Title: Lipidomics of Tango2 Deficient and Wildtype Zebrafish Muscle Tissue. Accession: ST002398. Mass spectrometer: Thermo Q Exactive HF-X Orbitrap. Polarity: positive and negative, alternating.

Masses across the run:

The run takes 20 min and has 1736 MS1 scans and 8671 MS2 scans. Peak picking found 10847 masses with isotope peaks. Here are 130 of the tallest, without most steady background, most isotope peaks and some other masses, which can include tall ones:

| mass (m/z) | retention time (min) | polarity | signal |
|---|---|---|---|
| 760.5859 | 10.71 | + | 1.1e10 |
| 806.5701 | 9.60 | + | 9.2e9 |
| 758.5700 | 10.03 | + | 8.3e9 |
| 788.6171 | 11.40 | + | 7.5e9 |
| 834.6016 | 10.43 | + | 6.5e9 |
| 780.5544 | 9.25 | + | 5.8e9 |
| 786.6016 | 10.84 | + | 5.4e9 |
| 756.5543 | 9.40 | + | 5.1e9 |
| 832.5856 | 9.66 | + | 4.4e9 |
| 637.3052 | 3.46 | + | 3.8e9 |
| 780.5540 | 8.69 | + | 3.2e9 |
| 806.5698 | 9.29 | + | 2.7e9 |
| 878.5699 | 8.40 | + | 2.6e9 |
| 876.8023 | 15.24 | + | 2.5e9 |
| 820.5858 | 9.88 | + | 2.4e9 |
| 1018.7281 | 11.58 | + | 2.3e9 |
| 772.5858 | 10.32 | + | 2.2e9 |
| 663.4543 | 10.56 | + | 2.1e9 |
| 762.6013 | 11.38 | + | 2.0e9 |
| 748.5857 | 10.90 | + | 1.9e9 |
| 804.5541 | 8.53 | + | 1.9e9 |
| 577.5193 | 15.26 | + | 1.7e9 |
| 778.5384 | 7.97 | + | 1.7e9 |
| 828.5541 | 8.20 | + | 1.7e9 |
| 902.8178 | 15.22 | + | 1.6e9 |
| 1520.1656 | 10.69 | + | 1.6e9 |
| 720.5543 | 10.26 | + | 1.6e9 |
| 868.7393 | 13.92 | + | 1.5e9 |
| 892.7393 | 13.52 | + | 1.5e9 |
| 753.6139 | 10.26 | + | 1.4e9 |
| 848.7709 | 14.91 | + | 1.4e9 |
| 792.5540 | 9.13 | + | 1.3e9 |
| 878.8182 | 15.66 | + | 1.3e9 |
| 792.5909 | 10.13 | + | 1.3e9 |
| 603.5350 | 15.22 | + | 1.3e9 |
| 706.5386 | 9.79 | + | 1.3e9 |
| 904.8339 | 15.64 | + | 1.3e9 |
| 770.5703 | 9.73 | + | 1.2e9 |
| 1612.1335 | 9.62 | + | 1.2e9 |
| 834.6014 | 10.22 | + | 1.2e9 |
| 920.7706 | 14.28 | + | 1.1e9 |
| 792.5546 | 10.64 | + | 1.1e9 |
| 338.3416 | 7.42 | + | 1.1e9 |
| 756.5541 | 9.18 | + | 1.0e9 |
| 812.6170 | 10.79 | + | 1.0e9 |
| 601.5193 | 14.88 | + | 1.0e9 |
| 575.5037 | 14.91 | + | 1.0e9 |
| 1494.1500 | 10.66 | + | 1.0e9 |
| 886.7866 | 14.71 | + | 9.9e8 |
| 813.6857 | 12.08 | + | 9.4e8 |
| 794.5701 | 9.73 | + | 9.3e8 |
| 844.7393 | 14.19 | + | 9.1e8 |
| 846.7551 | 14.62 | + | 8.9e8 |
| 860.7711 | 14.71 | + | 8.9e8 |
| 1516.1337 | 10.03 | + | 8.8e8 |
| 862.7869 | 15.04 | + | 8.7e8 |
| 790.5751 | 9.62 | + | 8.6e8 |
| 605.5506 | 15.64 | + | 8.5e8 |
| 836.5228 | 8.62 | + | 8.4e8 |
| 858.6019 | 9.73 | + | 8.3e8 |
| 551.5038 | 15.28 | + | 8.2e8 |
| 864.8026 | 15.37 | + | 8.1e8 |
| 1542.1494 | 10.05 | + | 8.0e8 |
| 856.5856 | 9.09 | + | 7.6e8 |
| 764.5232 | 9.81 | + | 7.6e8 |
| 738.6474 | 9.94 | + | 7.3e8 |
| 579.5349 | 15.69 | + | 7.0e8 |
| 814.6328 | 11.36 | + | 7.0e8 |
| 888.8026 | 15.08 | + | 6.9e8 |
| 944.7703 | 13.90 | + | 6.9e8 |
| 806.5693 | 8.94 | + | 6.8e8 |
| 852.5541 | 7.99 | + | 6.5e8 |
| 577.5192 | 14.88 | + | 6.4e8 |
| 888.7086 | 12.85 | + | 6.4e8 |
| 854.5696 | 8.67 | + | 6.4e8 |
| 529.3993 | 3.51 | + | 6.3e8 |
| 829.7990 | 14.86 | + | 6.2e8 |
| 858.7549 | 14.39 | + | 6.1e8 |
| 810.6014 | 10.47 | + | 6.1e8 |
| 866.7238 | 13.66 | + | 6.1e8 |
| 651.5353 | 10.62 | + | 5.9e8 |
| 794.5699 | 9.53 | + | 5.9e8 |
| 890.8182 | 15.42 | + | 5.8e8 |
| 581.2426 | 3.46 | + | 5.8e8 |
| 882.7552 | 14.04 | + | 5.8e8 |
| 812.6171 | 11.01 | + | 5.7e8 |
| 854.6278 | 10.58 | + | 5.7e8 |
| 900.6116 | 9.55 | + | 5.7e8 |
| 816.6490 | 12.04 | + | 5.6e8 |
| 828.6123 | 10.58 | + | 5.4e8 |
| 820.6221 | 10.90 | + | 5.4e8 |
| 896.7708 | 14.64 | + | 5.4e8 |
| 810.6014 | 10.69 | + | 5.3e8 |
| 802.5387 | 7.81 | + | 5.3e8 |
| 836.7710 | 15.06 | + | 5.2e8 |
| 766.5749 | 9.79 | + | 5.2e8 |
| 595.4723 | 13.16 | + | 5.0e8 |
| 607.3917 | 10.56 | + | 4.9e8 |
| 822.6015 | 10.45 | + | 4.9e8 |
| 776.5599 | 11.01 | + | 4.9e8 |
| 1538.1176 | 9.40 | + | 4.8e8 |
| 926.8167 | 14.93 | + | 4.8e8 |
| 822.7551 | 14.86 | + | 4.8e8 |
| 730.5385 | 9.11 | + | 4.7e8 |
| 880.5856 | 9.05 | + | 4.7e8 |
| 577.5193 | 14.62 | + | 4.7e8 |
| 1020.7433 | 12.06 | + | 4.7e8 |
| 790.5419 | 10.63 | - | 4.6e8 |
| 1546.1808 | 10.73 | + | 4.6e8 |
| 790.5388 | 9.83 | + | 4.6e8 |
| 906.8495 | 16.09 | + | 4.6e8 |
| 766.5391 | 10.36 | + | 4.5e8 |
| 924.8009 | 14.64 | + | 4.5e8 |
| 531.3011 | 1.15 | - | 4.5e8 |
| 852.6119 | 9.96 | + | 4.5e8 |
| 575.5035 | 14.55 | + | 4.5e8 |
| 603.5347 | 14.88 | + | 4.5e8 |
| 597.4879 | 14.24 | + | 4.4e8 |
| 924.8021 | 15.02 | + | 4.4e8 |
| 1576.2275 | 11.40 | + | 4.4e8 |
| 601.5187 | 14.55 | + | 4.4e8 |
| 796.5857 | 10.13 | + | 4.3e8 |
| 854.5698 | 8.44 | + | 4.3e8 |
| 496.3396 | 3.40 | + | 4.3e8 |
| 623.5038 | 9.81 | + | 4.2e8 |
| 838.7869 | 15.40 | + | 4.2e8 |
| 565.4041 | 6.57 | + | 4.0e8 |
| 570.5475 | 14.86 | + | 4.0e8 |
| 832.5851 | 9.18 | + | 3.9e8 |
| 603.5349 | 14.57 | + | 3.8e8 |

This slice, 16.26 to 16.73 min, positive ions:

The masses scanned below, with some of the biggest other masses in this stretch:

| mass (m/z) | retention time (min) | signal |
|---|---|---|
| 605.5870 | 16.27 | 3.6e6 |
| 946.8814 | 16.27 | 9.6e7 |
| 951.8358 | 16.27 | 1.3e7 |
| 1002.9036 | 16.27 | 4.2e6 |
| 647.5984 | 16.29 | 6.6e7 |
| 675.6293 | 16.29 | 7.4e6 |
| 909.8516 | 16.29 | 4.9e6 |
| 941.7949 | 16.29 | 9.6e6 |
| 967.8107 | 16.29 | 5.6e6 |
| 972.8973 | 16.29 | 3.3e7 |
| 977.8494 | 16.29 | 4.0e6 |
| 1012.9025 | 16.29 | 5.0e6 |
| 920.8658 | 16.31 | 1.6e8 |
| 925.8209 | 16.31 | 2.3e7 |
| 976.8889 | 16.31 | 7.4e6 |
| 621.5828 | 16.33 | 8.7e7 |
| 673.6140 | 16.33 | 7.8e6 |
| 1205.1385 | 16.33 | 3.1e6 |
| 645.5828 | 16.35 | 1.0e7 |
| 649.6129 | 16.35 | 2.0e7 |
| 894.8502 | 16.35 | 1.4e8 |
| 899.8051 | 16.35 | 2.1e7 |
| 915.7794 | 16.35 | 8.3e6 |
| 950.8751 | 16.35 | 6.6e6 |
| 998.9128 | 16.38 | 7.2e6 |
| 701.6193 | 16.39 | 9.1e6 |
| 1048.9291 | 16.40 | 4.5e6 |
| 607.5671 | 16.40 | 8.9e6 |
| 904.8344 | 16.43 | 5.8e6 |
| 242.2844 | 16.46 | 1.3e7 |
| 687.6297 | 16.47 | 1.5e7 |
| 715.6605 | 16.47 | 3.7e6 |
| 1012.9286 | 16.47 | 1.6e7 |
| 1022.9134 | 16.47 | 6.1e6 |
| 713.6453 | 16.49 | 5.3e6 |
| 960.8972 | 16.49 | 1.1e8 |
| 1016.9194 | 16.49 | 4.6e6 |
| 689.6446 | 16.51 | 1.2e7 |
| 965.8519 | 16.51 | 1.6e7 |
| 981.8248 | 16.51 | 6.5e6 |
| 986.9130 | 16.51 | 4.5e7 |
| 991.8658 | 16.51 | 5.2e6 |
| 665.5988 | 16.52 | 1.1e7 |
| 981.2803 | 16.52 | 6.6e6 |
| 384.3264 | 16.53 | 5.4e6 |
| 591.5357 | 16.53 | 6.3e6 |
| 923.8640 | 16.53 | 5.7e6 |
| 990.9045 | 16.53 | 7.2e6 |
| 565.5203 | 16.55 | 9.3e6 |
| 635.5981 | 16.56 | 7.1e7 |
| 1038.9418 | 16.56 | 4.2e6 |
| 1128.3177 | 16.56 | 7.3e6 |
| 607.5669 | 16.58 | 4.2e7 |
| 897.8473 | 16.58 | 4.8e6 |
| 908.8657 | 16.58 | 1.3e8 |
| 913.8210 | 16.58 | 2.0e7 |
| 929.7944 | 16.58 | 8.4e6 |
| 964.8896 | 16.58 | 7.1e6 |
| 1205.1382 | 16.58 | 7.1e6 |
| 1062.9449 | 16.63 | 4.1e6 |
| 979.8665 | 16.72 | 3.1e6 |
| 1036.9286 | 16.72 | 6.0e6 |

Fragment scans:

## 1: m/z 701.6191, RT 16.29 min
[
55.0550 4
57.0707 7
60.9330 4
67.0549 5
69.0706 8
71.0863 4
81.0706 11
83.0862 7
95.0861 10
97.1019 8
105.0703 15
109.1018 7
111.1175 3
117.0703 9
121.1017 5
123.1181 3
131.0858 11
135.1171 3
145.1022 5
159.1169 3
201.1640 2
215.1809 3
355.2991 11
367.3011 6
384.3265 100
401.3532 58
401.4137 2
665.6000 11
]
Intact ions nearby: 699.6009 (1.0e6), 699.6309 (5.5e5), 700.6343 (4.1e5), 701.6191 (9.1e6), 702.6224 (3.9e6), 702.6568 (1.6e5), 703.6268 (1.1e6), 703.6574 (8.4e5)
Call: Formula candidates: C44H81N2O4+, score 0.72. Under C44H81N2O4+: assigned ions: 665.6000 C44H77N2O2+, 401.3532 C26H45N2O+, 384.3265 C26H42NO+, 367.3011 C26H39O+, 145.1022 C11H13+, 131.0858 C10H11+, 121.1017 C9H13+, 117.0703 C9H9+, 109.1018 C8H13+, 105.0703 C8H9+, 97.1019 C7H13+, 95.0861 C7H11+, 83.0862 C6H11+, 81.0706 C6H9+, 69.0706 C5H9+, 67.0549 C5H7+, 57.0707 C4H9+. Mass differences fit 2 H2O to 665.6000.

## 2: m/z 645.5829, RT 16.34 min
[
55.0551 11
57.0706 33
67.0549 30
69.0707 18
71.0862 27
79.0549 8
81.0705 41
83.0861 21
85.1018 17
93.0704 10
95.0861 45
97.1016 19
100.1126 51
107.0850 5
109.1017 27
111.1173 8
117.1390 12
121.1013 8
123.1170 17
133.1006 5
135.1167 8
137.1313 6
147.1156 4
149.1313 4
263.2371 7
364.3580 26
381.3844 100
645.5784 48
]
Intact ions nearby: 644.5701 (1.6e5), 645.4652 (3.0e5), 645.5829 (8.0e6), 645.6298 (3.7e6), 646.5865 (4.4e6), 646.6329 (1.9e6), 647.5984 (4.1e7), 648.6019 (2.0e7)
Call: The ion is C42H77O4+.
Assigned peaks: 645.5784 = C42H77O4+ precursor | 263.2371 = C18H31O+ | 135.1167 = C10H15+ | 123.1170 = C9H15+ | 121.1013 = C9H13+ | 111.1173 = C8H15+ | 109.1017 = C8H13+ | 107.0850 = C8H11+ | 97.1016 = C7H13+ | 95.0861 = C7H11+ | 93.0704 = C7H9+ | 85.1018 = C6H13+ | 83.0861 = C6H11+ | 81.0705 = C6H9+ | 79.0549 = C6H7+ | 71.0862 = C5H11+ | 69.0707 = C5H9+ | 67.0549 = C5H7+ | 57.0706 = C4H9+ | 55.0551 = C4H7+

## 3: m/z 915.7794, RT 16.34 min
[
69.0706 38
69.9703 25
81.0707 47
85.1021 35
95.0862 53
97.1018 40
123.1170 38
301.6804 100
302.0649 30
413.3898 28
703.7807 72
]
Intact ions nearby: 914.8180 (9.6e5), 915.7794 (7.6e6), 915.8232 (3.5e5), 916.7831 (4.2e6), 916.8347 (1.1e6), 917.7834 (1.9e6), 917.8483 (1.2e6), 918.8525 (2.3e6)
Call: The ion is C56H108KO6+. This ion alone may not settle the call.

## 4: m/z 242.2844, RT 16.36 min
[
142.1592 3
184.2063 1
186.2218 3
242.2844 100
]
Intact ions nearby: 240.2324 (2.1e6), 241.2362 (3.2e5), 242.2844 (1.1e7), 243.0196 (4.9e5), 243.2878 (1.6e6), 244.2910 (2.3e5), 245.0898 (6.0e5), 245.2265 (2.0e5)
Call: [M]+ of C16H36N; probably Tetrabutylammonium, CCCC[N+](CCCC)(CCCC)CCCC or a near isomer.
Chance of each structure for C16H36N [M]+: 0.48 Tetrabutylammonium, CCCC[N+](CCCC)(CCCC)CCCC | 0.52 other
Assigned peaks: 242.2844 = C16H36N+ precursor | 186.2218 = C12H28N+ | 184.2063 = C12H26N+ | 142.1592 = C9H20N+

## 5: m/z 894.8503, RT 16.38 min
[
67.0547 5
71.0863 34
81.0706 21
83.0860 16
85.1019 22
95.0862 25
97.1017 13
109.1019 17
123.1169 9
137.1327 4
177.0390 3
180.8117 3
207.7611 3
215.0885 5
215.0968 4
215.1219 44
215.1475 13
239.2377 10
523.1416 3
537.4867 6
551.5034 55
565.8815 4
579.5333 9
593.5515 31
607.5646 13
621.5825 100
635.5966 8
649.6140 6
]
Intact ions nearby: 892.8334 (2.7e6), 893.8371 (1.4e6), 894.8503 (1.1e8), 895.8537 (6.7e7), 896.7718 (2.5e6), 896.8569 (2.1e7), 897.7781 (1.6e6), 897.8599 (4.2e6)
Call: Comes out with scan 3, and the two masses fit one molecule, C56H108O6, as [M+K]+ there and [M+NH4]+ here. triacylglycerol; TG 53:0; C56H108O6; [M+NH4]+.
Assigned peaks: 649.6140 = C42H81O4+ | 621.5825 = C40H77O4+ | 593.5515 = C38H73O4+ | 551.5034 = C35H67O4+ | 239.2377 = C16H31O+ | 137.1327 = C10H17+ | 123.1169 = C9H15+ | 109.1019 = C8H13+ | 97.1017 = C7H13+ | 95.0862 = C7H11+ | 85.1019 = C6H13+ | 83.0860 = C6H11+ | 81.0706 = C6H9+ | 71.0863 = C5H11+ | 67.0547 = C5H7+

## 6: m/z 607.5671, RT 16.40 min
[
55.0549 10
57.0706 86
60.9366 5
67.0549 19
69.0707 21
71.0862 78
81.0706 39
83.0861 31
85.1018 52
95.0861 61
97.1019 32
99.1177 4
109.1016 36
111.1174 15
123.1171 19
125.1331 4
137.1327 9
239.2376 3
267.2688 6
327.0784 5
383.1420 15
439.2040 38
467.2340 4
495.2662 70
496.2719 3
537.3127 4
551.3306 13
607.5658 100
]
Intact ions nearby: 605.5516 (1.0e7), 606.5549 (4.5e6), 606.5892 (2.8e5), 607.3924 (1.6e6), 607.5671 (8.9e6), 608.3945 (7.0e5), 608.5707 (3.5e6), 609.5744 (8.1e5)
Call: Likely formula C39H76O5 ([M+H-H2O]+, ion C39H75O4+). A better scan would help confirm this.
Assigned peaks: 607.5658 = C39H75O4+ precursor | 267.2688 = C18H35O+ | 239.2376 = C16H31O+ | 137.1327 = C10H17+ | 125.1331 = C9H17+ | 123.1171 = C9H15+ | 111.1174 = C8H15+ | 109.1016 = C8H13+ | 99.1177 = C7H15+ | 97.1019 = C7H13+ | 95.0861 = C7H11+ | 85.1018 = C6H13+ | 83.0861 = C6H11+ | 81.0706 = C6H9+ | 71.0862 = C5H11+ | 69.0707 = C5H9+ | 67.0549 = C5H7+ | 57.0706 = C4H9+ | 55.0549 = C4H7+

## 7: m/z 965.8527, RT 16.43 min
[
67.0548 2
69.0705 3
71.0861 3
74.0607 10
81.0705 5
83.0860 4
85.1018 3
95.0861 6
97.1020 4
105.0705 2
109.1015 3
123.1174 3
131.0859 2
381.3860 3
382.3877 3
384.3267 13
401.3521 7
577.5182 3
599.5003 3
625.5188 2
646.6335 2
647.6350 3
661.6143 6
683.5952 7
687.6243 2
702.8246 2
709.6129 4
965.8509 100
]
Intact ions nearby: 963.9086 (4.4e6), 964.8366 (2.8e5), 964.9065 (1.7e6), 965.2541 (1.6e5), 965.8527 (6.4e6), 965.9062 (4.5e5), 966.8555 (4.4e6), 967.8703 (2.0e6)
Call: Tentative composition C61H114NaO6+. A better scan would help confirm this.
Assigned peaks: 965.8509 = C61H114NaO6+ precursor | 709.6129 = C45H82NaO4+ | 683.5952 = C43H80NaO4+ | 625.5188 = C39H70NaO4+ | 577.5182 = C35H70NaO4+ | 131.0859 = C10H11+ | 123.1174 = C9H15+ | 109.1015 = C8H13+ | 105.0705 = C8H9+ | 97.1020 = C7H13+ | 95.0861 = C7H11+ | 85.1018 = C6H13+ | 83.0860 = C6H11+ | 81.0705 = C6H9+ | 71.0861 = C5H11+ | 69.0705 = C5H9+ | 67.0548 = C5H7+

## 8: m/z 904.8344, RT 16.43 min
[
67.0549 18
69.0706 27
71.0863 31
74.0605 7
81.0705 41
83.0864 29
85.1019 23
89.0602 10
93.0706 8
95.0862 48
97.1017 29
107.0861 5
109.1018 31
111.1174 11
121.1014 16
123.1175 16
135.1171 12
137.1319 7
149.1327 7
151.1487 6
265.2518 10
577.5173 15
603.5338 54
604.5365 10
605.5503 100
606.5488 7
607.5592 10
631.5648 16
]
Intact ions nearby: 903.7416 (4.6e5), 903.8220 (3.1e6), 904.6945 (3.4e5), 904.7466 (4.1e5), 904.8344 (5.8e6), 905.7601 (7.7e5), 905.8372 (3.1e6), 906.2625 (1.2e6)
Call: [M+NH4]+ of TG 54:2, C57H106O6 (rule-based lipid annotation).
Assigned peaks: 606.5488 = C38H72NO4+ | 605.5503 = C39H73O4+ | 151.1487 = C11H19+ | 149.1327 = C11H17+ | 135.1171 = C10H15+ | 123.1175 = C9H15+ | 121.1014 = C9H13+ | 111.1174 = C8H15+ | 109.1018 = C8H13+ | 107.0861 = C8H11+ | 97.1017 = C7H13+ | 95.0862 = C7H11+ | 93.0706 = C7H9+ | 85.1019 = C6H13+ | 83.0864 = C6H11+ | 81.0705 = C6H9+ | 74.0605 = C3H8NO+ | 71.0863 = C5H11+ | 69.0706 = C5H9+ | 67.0549 = C5H7+

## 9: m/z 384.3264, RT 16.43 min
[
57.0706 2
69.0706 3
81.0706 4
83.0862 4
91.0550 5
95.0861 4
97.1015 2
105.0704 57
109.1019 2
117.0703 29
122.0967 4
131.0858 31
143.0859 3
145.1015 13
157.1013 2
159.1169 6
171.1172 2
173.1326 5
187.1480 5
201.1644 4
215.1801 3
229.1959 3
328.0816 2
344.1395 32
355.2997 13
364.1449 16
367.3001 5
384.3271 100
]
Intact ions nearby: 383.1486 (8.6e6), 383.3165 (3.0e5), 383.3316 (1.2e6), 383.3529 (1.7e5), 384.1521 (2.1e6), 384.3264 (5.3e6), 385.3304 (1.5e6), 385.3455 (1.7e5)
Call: Tentative composition C26H42NO+.
Assigned peaks: 384.3271 = C26H42NO+ precursor | 367.3001 = C26H39O+ | 355.2997 = C25H39O+ | 229.1959 = C17H25+ | 215.1801 = C16H23+ | 201.1644 = C15H21+ | 187.1480 = C14H19+ | 173.1326 = C13H17+ | 159.1169 = C12H15+ | 145.1015 = C11H13+ | 143.0859 = C11H11+ | 131.0858 = C10H11+ | 122.0967 = C8H12N+ | 117.0703 = C9H9+ | 109.1019 = C8H13+ | 105.0704 = C8H9+ | 97.1015 = C7H13+ | 95.0861 = C7H11+ | 91.0550 = C7H7+ | 83.0862 = C6H11+ | 81.0706 = C6H9+ | 69.0706 = C5H9+ | 57.0706 = C4H9+

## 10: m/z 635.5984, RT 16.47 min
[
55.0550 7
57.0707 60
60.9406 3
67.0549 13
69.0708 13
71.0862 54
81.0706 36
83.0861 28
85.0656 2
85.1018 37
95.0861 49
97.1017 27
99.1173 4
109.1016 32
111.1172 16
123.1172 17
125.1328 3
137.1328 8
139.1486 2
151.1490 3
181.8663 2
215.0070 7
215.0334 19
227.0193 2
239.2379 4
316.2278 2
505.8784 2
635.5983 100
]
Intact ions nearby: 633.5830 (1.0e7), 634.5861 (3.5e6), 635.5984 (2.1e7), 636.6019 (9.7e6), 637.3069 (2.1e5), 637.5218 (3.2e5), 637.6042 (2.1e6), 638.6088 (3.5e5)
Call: Tentative composition C41H79O4+. Likely class: Glycerolipids.
Assigned peaks: 635.5983 = C41H79O4+ precursor | 239.2379 = C16H31O+ | 151.1490 = C11H19+ | 137.1328 = C10H17+ | 125.1328 = C9H17+ | 123.1172 = C9H15+ | 111.1172 = C8H15+ | 109.1016 = C8H13+ | 99.1173 = C7H15+ | 97.1017 = C7H13+ | 95.0861 = C7H11+ | 85.1018 = C6H13+ | 83.0861 = C6H11+ | 81.0706 = C6H9+ | 71.0862 = C5H11+ | 69.0708 = C5H9+ | 67.0549 = C5H7+ | 57.0707 = C4H9+ | 55.0550 = C4H7+

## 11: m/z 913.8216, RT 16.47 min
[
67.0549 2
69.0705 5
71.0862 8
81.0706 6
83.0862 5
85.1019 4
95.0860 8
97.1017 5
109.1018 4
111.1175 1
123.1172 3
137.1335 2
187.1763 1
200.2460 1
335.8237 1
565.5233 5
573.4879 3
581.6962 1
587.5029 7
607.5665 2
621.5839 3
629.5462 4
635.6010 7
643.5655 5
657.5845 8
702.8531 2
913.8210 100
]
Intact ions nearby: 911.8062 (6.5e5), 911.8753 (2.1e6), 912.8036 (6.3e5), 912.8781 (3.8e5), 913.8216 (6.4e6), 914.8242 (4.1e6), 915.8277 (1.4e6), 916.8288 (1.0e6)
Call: Likely formula C57H110O6 ([M+Na]+, ion C57H110NaO6+). A better scan would help confirm this.
Assigned peaks: 913.8210 = C57H110NaO6+ precursor | 657.5845 = C41H78NaO4+ | 643.5655 = C40H76NaO4+ | 635.6010 = C41H79O4+ | 587.5029 = C36H68NaO4+ | 573.4879 = C35H66NaO4+ | 565.5233 = C36H69O4+ | 137.1335 = C10H17+ | 123.1172 = C9H15+ | 111.1175 = C8H15+ | 109.1018 = C8H13+ | 97.1017 = C7H13+ | 95.0860 = C7H11+ | 85.1019 = C6H13+ | 83.0862 = C6H11+ | 81.0706 = C6H9+ | 71.0862 = C5H11+ | 69.0705 = C5H9+ | 67.0549 = C5H7+

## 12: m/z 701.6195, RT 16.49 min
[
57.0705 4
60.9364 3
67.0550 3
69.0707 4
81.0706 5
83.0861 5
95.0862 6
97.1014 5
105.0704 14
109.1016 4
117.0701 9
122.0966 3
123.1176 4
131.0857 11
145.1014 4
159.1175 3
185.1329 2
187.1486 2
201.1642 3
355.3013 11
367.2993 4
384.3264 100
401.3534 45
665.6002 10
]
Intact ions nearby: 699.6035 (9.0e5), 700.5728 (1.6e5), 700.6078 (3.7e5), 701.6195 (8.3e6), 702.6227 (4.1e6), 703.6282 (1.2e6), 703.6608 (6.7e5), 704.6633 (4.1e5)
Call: Tentative composition C44H81N2O4+. Likely class: Fatty Acyls.
Chance of each structure for C44H80N2O4 [M+H]+: 0.32 CCCCCCC(O)CCCCCCCCCCC(=O)NCc1cccc(CNC(=O)CCCCCCCCCCC(O)CCCCCC)c1 | 0.68 other
Assigned peaks: 665.6002 = C44H77N2O2+ | 401.3534 = C26H45N2O+ | 384.3264 = C26H42NO+ | 355.3013 = C25H39O+ | 145.1014 = C11H13+ | 131.0857 = C10H11+ | 117.0701 = C9H9+ | 105.0704 = C8H9+ | 97.1014 = C7H13+ | 95.0862 = C7H11+ | 83.0861 = C6H11+ | 81.0706 = C6H9+ | 69.0707 = C5H9+

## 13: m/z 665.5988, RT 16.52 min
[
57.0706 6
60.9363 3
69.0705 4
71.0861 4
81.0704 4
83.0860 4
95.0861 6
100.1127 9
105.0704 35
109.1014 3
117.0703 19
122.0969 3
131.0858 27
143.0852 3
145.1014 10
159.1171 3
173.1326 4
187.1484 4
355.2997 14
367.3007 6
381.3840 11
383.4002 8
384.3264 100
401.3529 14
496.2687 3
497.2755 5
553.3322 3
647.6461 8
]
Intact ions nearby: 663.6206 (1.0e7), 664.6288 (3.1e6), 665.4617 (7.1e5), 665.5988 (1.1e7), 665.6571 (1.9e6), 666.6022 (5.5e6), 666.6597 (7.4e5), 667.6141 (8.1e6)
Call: Tentative composition C44H77N2O2+.
Chance of each structure for C44H76N2O2 [M+H]+: 0.08 CCCCCCCCC=CCCCCCCCC(=O)NCc1cccc(CNC(=O)CCCCCCCC=CCCCCCCCC)c1 | 0.05 CCCCCCCCC=CCCCCCCCC(=O)NCc1ccc(CNC(=O)CCCCCCCC=CCCCCCCCC)cc1 | 0.87 other
Assigned peaks: 401.3529 = C26H45N2O+ | 384.3264 = C26H42NO+ | 383.4002 = C24H51N2O+ | 381.3840 = C24H49N2O+ | 367.3007 = C26H39O+ | 355.2997 = C25H39O+ | 187.1484 = C14H19+ | 173.1326 = C13H17+ | 145.1014 = C11H13+ | 131.0858 = C10H11+ | 117.0703 = C9H9+ | 105.0704 = C8H9+ | 100.1127 = C6H14N+ | 95.0861 = C7H11+ | 83.0860 = C6H11+ | 71.0861 = C5H11+ | 57.0706 = C4H9+

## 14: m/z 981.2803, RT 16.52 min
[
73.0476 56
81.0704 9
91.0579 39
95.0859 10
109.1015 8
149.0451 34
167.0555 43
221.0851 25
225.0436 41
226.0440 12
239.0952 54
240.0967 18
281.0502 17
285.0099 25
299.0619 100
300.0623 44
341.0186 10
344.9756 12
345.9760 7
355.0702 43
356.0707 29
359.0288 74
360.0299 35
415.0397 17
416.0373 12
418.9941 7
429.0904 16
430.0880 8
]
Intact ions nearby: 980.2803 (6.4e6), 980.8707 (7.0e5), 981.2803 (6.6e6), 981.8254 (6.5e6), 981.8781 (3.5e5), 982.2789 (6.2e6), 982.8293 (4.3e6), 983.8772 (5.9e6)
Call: Low-mass fragments fit 149.0451 C5H9O5+, 109.1015 C8H13+, 95.0859 C7H11+, 81.0704 C6H9+. The spectrum may be mixed.

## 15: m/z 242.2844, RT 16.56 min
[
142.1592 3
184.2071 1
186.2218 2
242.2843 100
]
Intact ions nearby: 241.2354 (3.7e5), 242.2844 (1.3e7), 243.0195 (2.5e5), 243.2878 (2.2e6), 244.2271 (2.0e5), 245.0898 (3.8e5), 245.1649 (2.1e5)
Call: [M]+ of C16H36N; probably Tetrabutylammonium, CCCC[N+](CCCC)(CCCC)CCCC or a near isomer. Likely class: Organonitrogen compounds.
Chance of each structure for C16H36N [M]+: 0.48 Tetrabutylammonium, CCCC[N+](CCCC)(CCCC)CCCC | 0.52 other
Assigned peaks: 242.2843 = C16H36N+ precursor | 186.2218 = C12H28N+ | 184.2071 = C12H26N+ | 142.1592 = C9H20N+

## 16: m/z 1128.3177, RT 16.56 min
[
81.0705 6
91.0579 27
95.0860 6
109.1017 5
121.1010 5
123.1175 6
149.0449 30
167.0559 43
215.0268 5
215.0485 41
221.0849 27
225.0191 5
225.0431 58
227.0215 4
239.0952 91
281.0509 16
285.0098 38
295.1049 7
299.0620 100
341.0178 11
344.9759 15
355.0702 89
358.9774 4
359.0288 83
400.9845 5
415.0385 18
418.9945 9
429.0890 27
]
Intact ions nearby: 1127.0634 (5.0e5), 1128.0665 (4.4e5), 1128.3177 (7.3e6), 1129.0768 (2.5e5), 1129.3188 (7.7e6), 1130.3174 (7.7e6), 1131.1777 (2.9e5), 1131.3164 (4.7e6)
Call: Low-mass fragments fit 123.1175 C9H15+, 95.0860 C7H11+, 81.0705 C6H9+.

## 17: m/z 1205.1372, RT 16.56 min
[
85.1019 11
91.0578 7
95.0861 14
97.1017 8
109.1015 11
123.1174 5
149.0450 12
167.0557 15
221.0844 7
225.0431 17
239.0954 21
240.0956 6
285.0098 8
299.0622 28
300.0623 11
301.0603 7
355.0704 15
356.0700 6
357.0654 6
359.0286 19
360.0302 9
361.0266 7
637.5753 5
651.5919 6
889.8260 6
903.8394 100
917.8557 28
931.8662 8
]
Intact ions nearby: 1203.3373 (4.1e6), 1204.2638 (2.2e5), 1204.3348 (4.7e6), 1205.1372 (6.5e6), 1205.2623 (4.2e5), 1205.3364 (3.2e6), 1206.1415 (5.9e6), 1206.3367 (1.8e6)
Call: Low-mass fragments fit 123.1174 C9H15+, 109.1015 C8H13+, 97.1017 C7H13+, 95.0861 C7H11+, 85.1019 C6H13+.

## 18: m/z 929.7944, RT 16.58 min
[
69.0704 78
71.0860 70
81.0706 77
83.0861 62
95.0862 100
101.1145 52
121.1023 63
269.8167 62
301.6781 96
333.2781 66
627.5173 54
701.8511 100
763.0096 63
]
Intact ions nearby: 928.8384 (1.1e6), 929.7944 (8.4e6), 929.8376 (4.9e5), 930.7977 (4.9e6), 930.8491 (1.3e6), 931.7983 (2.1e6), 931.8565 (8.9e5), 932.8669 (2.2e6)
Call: Comes out with scan 11, and together they fit one molecule, C57H110O6, as [M+Na]+ there and [M+K]+ here. That would make the ion C57H110KO6+.

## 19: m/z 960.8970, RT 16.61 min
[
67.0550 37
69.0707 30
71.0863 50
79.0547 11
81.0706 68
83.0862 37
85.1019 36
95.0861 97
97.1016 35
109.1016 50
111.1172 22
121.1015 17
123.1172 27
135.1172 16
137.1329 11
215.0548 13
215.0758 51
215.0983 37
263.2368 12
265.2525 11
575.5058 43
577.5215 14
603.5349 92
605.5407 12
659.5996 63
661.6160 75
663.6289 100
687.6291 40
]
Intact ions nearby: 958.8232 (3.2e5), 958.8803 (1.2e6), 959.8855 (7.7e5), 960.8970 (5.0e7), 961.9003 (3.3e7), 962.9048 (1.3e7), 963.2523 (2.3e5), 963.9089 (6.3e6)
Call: Comes out with scan 7, and together they fit one molecule, C61H114O6, as [M+Na]+ there and [M+NH4]+ here. Lipid: TG 58:2 (C61H114O6, [M+NH4]+).
Assigned peaks: 687.6291 = C45H83O4+ | 663.6289 = C43H83O4+ | 661.6160 = C43H81O4+ | 659.5996 = C43H79O4+ | 603.5349 = C39H71O4+ | 577.5215 = C37H69O4+ | 575.5058 = C37H67O4+ | 265.2525 = C18H33O+ | 263.2368 = C18H31O+ | 137.1329 = C10H17+ | 135.1172 = C10H15+ | 123.1172 = C9H15+ | 121.1015 = C9H13+ | 111.1172 = C8H15+ | 109.1016 = C8H13+ | 97.1016 = C7H13+ | 95.0861 = C7H11+ | 85.1019 = C6H13+ | 83.0862 = C6H11+ | 81.0706 = C6H9+ | 79.0547 = C6H7+ | 71.0863 = C5H11+ | 69.0707 = C5H9+ | 67.0550 = C5H7+

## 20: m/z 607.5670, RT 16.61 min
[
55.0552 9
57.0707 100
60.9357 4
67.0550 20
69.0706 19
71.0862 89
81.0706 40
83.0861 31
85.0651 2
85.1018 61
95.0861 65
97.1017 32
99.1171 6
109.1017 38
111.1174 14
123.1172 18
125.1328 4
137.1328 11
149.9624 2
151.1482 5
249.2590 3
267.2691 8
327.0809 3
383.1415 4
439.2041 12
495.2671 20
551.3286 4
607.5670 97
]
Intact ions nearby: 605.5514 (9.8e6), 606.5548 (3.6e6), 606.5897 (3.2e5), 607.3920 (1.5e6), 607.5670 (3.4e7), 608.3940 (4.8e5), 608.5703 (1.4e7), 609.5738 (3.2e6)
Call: Likely formula C39H76O5 ([M+H-H2O]+, ion C39H75O4+). Likely class: Glycerolipids.
Assigned peaks: 607.5670 = C39H75O4+ precursor | 267.2691 = C18H35O+ | 151.1482 = C11H19+ | 137.1328 = C10H17+ | 123.1172 = C9H15+ | 111.1174 = C8H15+ | 109.1017 = C8H13+ | 99.1171 = C7H15+ | 97.1017 = C7H13+ | 95.0861 = C7H11+ | 85.1018 = C6H13+ | 83.0861 = C6H11+ | 81.0706 = C6H9+ | 71.0862 = C5H11+ | 69.0706 = C5H9+ | 67.0550 = C5H7+ | 57.0707 = C4H9+ | 55.0552 = C4H7+

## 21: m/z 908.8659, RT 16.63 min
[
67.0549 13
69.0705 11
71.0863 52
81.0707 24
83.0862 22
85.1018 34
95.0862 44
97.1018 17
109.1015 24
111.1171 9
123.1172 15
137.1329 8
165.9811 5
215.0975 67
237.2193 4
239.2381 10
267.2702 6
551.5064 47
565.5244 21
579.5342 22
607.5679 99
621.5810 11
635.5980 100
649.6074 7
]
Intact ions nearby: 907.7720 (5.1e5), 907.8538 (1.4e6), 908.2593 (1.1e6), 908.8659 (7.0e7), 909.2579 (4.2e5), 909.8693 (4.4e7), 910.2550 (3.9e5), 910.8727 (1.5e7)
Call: Comes out with scan 11, and together they fit one molecule, C57H110O6, as [M+Na]+ there and [M+NH4]+ here. [M+NH4]+ of TG 54:0, C57H110O6 (rule-based lipid annotation).
Assigned peaks: 635.5980 = C41H79O4+ | 607.5679 = C39H75O4+ | 551.5064 = C35H67O4+ | 267.2702 = C18H35O+ | 239.2381 = C16H31O+ | 137.1329 = C10H17+ | 123.1172 = C9H15+ | 111.1171 = C8H15+ | 109.1015 = C8H13+ | 97.1018 = C7H13+ | 95.0862 = C7H11+ | 85.1018 = C6H13+ | 83.0862 = C6H11+ | 81.0707 = C6H9+ | 71.0863 = C5H11+ | 69.0705 = C5H9+ | 67.0549 = C5H7+

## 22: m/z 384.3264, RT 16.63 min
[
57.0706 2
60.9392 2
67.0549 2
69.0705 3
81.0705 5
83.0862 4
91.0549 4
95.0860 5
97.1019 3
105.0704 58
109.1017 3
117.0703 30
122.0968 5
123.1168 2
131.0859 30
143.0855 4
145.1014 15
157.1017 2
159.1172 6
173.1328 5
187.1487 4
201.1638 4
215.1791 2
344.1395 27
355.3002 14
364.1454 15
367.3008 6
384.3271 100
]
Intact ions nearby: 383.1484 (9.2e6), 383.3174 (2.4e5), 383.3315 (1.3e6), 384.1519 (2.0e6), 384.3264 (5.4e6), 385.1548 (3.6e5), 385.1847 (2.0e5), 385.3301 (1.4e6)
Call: Tentative composition C26H42NO+.
Assigned peaks: 384.3271 = C26H42NO+ precursor | 367.3008 = C26H39O+ | 355.3002 = C25H39O+ | 201.1638 = C15H21+ | 187.1487 = C14H19+ | 173.1328 = C13H17+ | 159.1172 = C12H15+ | 157.1017 = C12H13+ | 145.1014 = C11H13+ | 143.0855 = C11H11+ | 131.0859 = C10H11+ | 122.0968 = C8H12N+ | 117.0703 = C9H9+ | 109.1017 = C8H13+ | 105.0704 = C8H9+ | 97.1019 = C7H13+ | 95.0860 = C7H11+ | 91.0549 = C7H7+ | 83.0862 = C6H11+ | 81.0705 = C6H9+ | 69.0705 = C5H9+ | 57.0706 = C4H9+

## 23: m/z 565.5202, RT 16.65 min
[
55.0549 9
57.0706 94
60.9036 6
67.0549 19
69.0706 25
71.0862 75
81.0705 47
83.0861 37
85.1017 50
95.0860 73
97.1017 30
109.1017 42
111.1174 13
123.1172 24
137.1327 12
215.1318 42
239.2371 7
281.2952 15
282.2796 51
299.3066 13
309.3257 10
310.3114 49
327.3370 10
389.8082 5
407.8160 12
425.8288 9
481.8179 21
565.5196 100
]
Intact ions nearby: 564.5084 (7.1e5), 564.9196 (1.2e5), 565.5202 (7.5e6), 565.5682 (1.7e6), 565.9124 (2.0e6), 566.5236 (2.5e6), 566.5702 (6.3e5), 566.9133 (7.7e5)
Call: Tentative composition C36H69O4+.
Assigned peaks: 565.5196 = C36H69O4+ precursor | 239.2371 = C16H31O+ | 137.1327 = C10H17+ | 123.1172 = C9H15+ | 111.1174 = C8H15+ | 109.1017 = C8H13+ | 97.1017 = C7H13+ | 95.0860 = C7H11+ | 85.1017 = C6H13+ | 83.0861 = C6H11+ | 81.0705 = C6H9+ | 71.0862 = C5H11+ | 69.0706 = C5H9+ | 67.0549 = C5H7+ | 57.0706 = C4H9+ | 55.0549 = C4H7+

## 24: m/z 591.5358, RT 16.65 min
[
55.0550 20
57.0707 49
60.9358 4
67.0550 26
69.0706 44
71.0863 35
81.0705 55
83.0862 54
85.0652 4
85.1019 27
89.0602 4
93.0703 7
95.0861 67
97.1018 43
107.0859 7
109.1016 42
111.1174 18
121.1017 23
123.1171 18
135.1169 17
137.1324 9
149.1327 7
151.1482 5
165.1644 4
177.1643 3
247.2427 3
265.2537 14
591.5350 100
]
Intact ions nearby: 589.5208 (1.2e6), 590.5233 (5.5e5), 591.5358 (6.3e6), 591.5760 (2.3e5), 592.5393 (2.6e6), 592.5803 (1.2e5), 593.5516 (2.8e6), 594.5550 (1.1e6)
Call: The ion is C38H71O4+.
Assigned peaks: 591.5350 = C38H71O4+ precursor | 265.2537 = C18H33O+ | 247.2427 = C18H31+ | 177.1643 = C13H21+ | 165.1644 = C12H21+ | 151.1482 = C11H19+ | 149.1327 = C11H17+ | 137.1324 = C10H17+ | 135.1169 = C10H15+ | 123.1171 = C9H15+ | 121.1017 = C9H13+ | 111.1174 = C8H15+ | 109.1016 = C8H13+ | 107.0859 = C8H11+ | 97.1018 = C7H13+ | 95.0861 = C7H11+ | 93.0703 = C7H9+ | 85.1019 = C6H13+ | 85.0652 = C5H9O+ | 83.0862 = C6H11+ | 81.0705 = C6H9+ | 71.0863 = C5H11+ | 69.0706 = C5H9+ | 67.0550 = C5H7+ | 57.0707 = C4H9+ | 55.0550 = C4H7+

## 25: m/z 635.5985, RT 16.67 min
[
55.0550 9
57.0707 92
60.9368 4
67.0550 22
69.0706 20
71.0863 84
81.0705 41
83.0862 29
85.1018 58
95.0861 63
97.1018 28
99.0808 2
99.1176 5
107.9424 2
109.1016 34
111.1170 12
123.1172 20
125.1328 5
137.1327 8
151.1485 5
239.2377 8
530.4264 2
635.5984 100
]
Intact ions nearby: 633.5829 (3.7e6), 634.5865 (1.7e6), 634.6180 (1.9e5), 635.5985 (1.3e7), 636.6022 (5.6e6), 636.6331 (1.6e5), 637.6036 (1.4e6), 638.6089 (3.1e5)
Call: Appears at about the same time as scan 21, which has this ion among its fragments, so it may be a piece formed before the scan. Without that clue: Tentative composition C41H79O4+.
Assigned peaks: 635.5984 = C41H79O4+ precursor | 239.2377 = C16H31O+ | 151.1485 = C11H19+ | 137.1327 = C10H17+ | 125.1328 = C9H17+ | 123.1172 = C9H15+ | 111.1170 = C8H15+ | 109.1016 = C8H13+ | 99.1176 = C7H15+ | 97.1018 = C7H13+ | 95.0861 = C7H11+ | 85.1018 = C6H13+ | 83.0862 = C6H11+ | 81.0705 = C6H9+ | 71.0863 = C5H11+ | 69.0706 = C5H9+ | 67.0550 = C5H7+ | 57.0707 = C4H9+ | 55.0550 = C4H7+

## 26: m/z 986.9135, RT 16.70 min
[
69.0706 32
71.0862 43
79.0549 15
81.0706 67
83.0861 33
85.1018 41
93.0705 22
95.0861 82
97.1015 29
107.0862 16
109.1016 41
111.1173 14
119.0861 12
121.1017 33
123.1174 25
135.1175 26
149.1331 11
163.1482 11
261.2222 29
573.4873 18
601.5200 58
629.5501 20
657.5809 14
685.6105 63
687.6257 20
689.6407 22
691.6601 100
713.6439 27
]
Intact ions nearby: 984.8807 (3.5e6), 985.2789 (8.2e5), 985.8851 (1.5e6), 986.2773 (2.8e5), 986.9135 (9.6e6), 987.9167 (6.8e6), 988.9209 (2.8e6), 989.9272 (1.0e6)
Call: Level 3: TG 60:3 | C63H116O6 | [M+NH4]+.
Assigned peaks: 713.6439 = C47H85O4+ | 691.6601 = C45H87O4+ | 629.5501 = C41H73O4+ | 601.5200 = C39H69O4+ | 261.2222 = C18H29O+ | 163.1482 = C12H19+ | 149.1331 = C11H17+ | 135.1175 = C10H15+ | 123.1174 = C9H15+ | 121.1017 = C9H13+ | 119.0861 = C9H11+ | 111.1173 = C8H15+ | 109.1016 = C8H13+ | 107.0862 = C8H11+ | 97.1015 = C7H13+ | 95.0861 = C7H11+ | 93.0705 = C7H9+ | 85.1018 = C6H13+ | 83.0861 = C6H11+ | 81.0706 = C6H9+ | 79.0549 = C6H7+ | 71.0862 = C5H11+ | 69.0706 = C5H9+

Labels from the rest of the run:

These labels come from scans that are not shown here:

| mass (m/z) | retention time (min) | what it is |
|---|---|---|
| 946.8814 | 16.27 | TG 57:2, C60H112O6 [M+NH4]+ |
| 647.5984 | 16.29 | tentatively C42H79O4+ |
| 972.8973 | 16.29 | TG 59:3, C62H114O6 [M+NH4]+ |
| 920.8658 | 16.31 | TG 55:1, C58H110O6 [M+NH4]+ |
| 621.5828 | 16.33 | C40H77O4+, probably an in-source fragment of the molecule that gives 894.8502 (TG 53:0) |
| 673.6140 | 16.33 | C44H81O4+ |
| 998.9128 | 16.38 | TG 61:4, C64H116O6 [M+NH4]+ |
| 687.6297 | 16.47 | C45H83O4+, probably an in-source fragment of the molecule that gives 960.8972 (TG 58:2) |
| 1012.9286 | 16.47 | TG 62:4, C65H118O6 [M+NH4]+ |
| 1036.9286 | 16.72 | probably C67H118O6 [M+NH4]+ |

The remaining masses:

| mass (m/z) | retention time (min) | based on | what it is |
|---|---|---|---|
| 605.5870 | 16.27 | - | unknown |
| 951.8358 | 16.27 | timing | probably [M+Na]+ of the molecule that gives 946.8814 (TG 57:2) |
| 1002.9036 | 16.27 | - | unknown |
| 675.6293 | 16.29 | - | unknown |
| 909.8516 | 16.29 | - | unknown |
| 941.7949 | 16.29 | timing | probably [M+K]+ of the molecule that gives 920.8658 (TG 55:1) |
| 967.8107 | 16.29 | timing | probably [M+K]+ of the molecule that gives 946.8814 (TG 57:2) |
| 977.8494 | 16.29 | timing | probably [M+Na]+ of the molecule that gives 972.8973 (TG 59:3) |
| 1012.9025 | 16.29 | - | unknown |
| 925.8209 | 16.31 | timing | probably [M+Na]+ of the molecule that gives 920.8658 (TG 55:1) |
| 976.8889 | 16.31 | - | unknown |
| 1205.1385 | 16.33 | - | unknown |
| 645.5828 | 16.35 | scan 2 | C42H77O4+ |
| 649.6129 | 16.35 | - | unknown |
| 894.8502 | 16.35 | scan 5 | TG 53:0, C56H108O6 [M+NH4]+ |
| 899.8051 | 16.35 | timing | probably [M+Na]+ of the molecule that gives 894.8502 (TG 53:0) |
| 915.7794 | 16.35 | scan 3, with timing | probably [M+K]+ of the molecule that gives 894.8502 (TG 53:0) |
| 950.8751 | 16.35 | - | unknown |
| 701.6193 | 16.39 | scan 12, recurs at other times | tentatively C44H81N2O4+ (perhaps background, or a peak's tail) |
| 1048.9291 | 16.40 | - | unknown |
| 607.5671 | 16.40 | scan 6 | probably C39H76O5 [M+H-H2O]+ |
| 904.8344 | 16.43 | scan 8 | TG 54:2, C57H106O6 [M+NH4]+ |
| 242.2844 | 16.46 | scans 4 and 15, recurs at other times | likely Tetrabutylammonium or an isomer, C16H36N [M]+, usually a lab contaminant (perhaps background, or a peak's tail) |
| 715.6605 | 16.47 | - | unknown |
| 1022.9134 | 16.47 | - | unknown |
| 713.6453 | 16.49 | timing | probably an in-source fragment of the molecule that gives 986.9130 (TG 60:3) |
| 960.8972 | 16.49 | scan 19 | TG 58:2, C61H114O6 [M+NH4]+ |
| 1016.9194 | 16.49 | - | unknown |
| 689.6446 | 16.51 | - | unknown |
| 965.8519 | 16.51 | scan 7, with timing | probably [M+Na]+ of the molecule that gives 960.8972 (TG 58:2) |
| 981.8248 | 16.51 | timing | probably [M+K]+ of the molecule that gives 960.8972 (TG 58:2) |
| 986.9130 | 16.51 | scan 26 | TG 60:3, C63H116O6 [M+NH4]+ |
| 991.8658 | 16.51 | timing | probably [M+Na]+ of the molecule that gives 986.9130 (TG 60:3) |
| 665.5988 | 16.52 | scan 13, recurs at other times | tentatively C44H77N2O2+ (perhaps background, or a peak's tail) |
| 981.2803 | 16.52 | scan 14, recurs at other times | unknown (perhaps background, or a peak's tail) |
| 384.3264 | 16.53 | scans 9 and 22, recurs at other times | tentatively C26H42NO+ (perhaps background, or a peak's tail) |
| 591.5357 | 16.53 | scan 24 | C38H71O4+ |
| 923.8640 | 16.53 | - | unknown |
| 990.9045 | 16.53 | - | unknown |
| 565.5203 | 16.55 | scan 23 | tentatively C36H69O4+ |
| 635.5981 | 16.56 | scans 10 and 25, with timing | C41H79O4+, probably an in-source fragment of the molecule that gives 908.8657 (TG 54:0) |
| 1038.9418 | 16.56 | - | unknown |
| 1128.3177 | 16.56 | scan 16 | unknown |
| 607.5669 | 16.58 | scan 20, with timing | C39H75O4+, probably an in-source fragment of the molecule that gives 908.8657 (TG 54:0) |
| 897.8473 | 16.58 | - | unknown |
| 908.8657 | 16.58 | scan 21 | TG 54:0, C57H110O6 [M+NH4]+ |
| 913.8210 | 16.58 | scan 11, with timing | probably [M+Na]+ of the molecule that gives 908.8657 (TG 54:0) |
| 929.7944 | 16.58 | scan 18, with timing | probably [M+K]+ of the molecule that gives 908.8657 (TG 54:0) |
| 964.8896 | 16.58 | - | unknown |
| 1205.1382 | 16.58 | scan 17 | unknown |
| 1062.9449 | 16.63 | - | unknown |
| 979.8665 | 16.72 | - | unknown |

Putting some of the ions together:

- At 16.27 min, 3 masses probably come from one molecule, TG 57:2 (C60H112O6): 946.8814 [M+NH4]+, 951.8358 [M+Na]+ and 967.8107 [M+K]+.
- At 16.29 min, 2 masses probably come from one molecule, TG 59:3 (C62H114O6): 972.8973 [M+NH4]+ and 977.8494 [M+Na]+.
- At 16.31 min, 3 masses probably come from one molecule, TG 55:1 (C58H110O6): 920.8658 [M+NH4]+, 925.8209 [M+Na]+ and 941.7949 [M+K]+.
- At 16.35 min, 4 masses probably come from one molecule, TG 53:0 (C56H108O6): 894.8502 [M+NH4]+, 899.8051 [M+Na]+, 915.7794 [M+K]+ and 621.5828 fragment.
- At 16.49 min, 4 masses probably come from one molecule, TG 58:2 (C61H114O6): 960.8972 [M+NH4]+, 965.8519 [M+Na]+, 981.8248 [M+K]+ and 687.6297 fragment.
- At 16.51 min, 3 masses probably come from one molecule, TG 60:3 (C63H116O6): 986.9130 [M+NH4]+, 991.8658 [M+Na]+ and 713.6453 fragment.
- At 16.58 min, 5 masses probably come from one molecule, TG 54:0 (C57H110O6): 908.8657 [M+NH4]+, 913.8210 [M+Na]+, 929.7944 [M+K]+, 607.5669 fragment and 635.5981 fragment.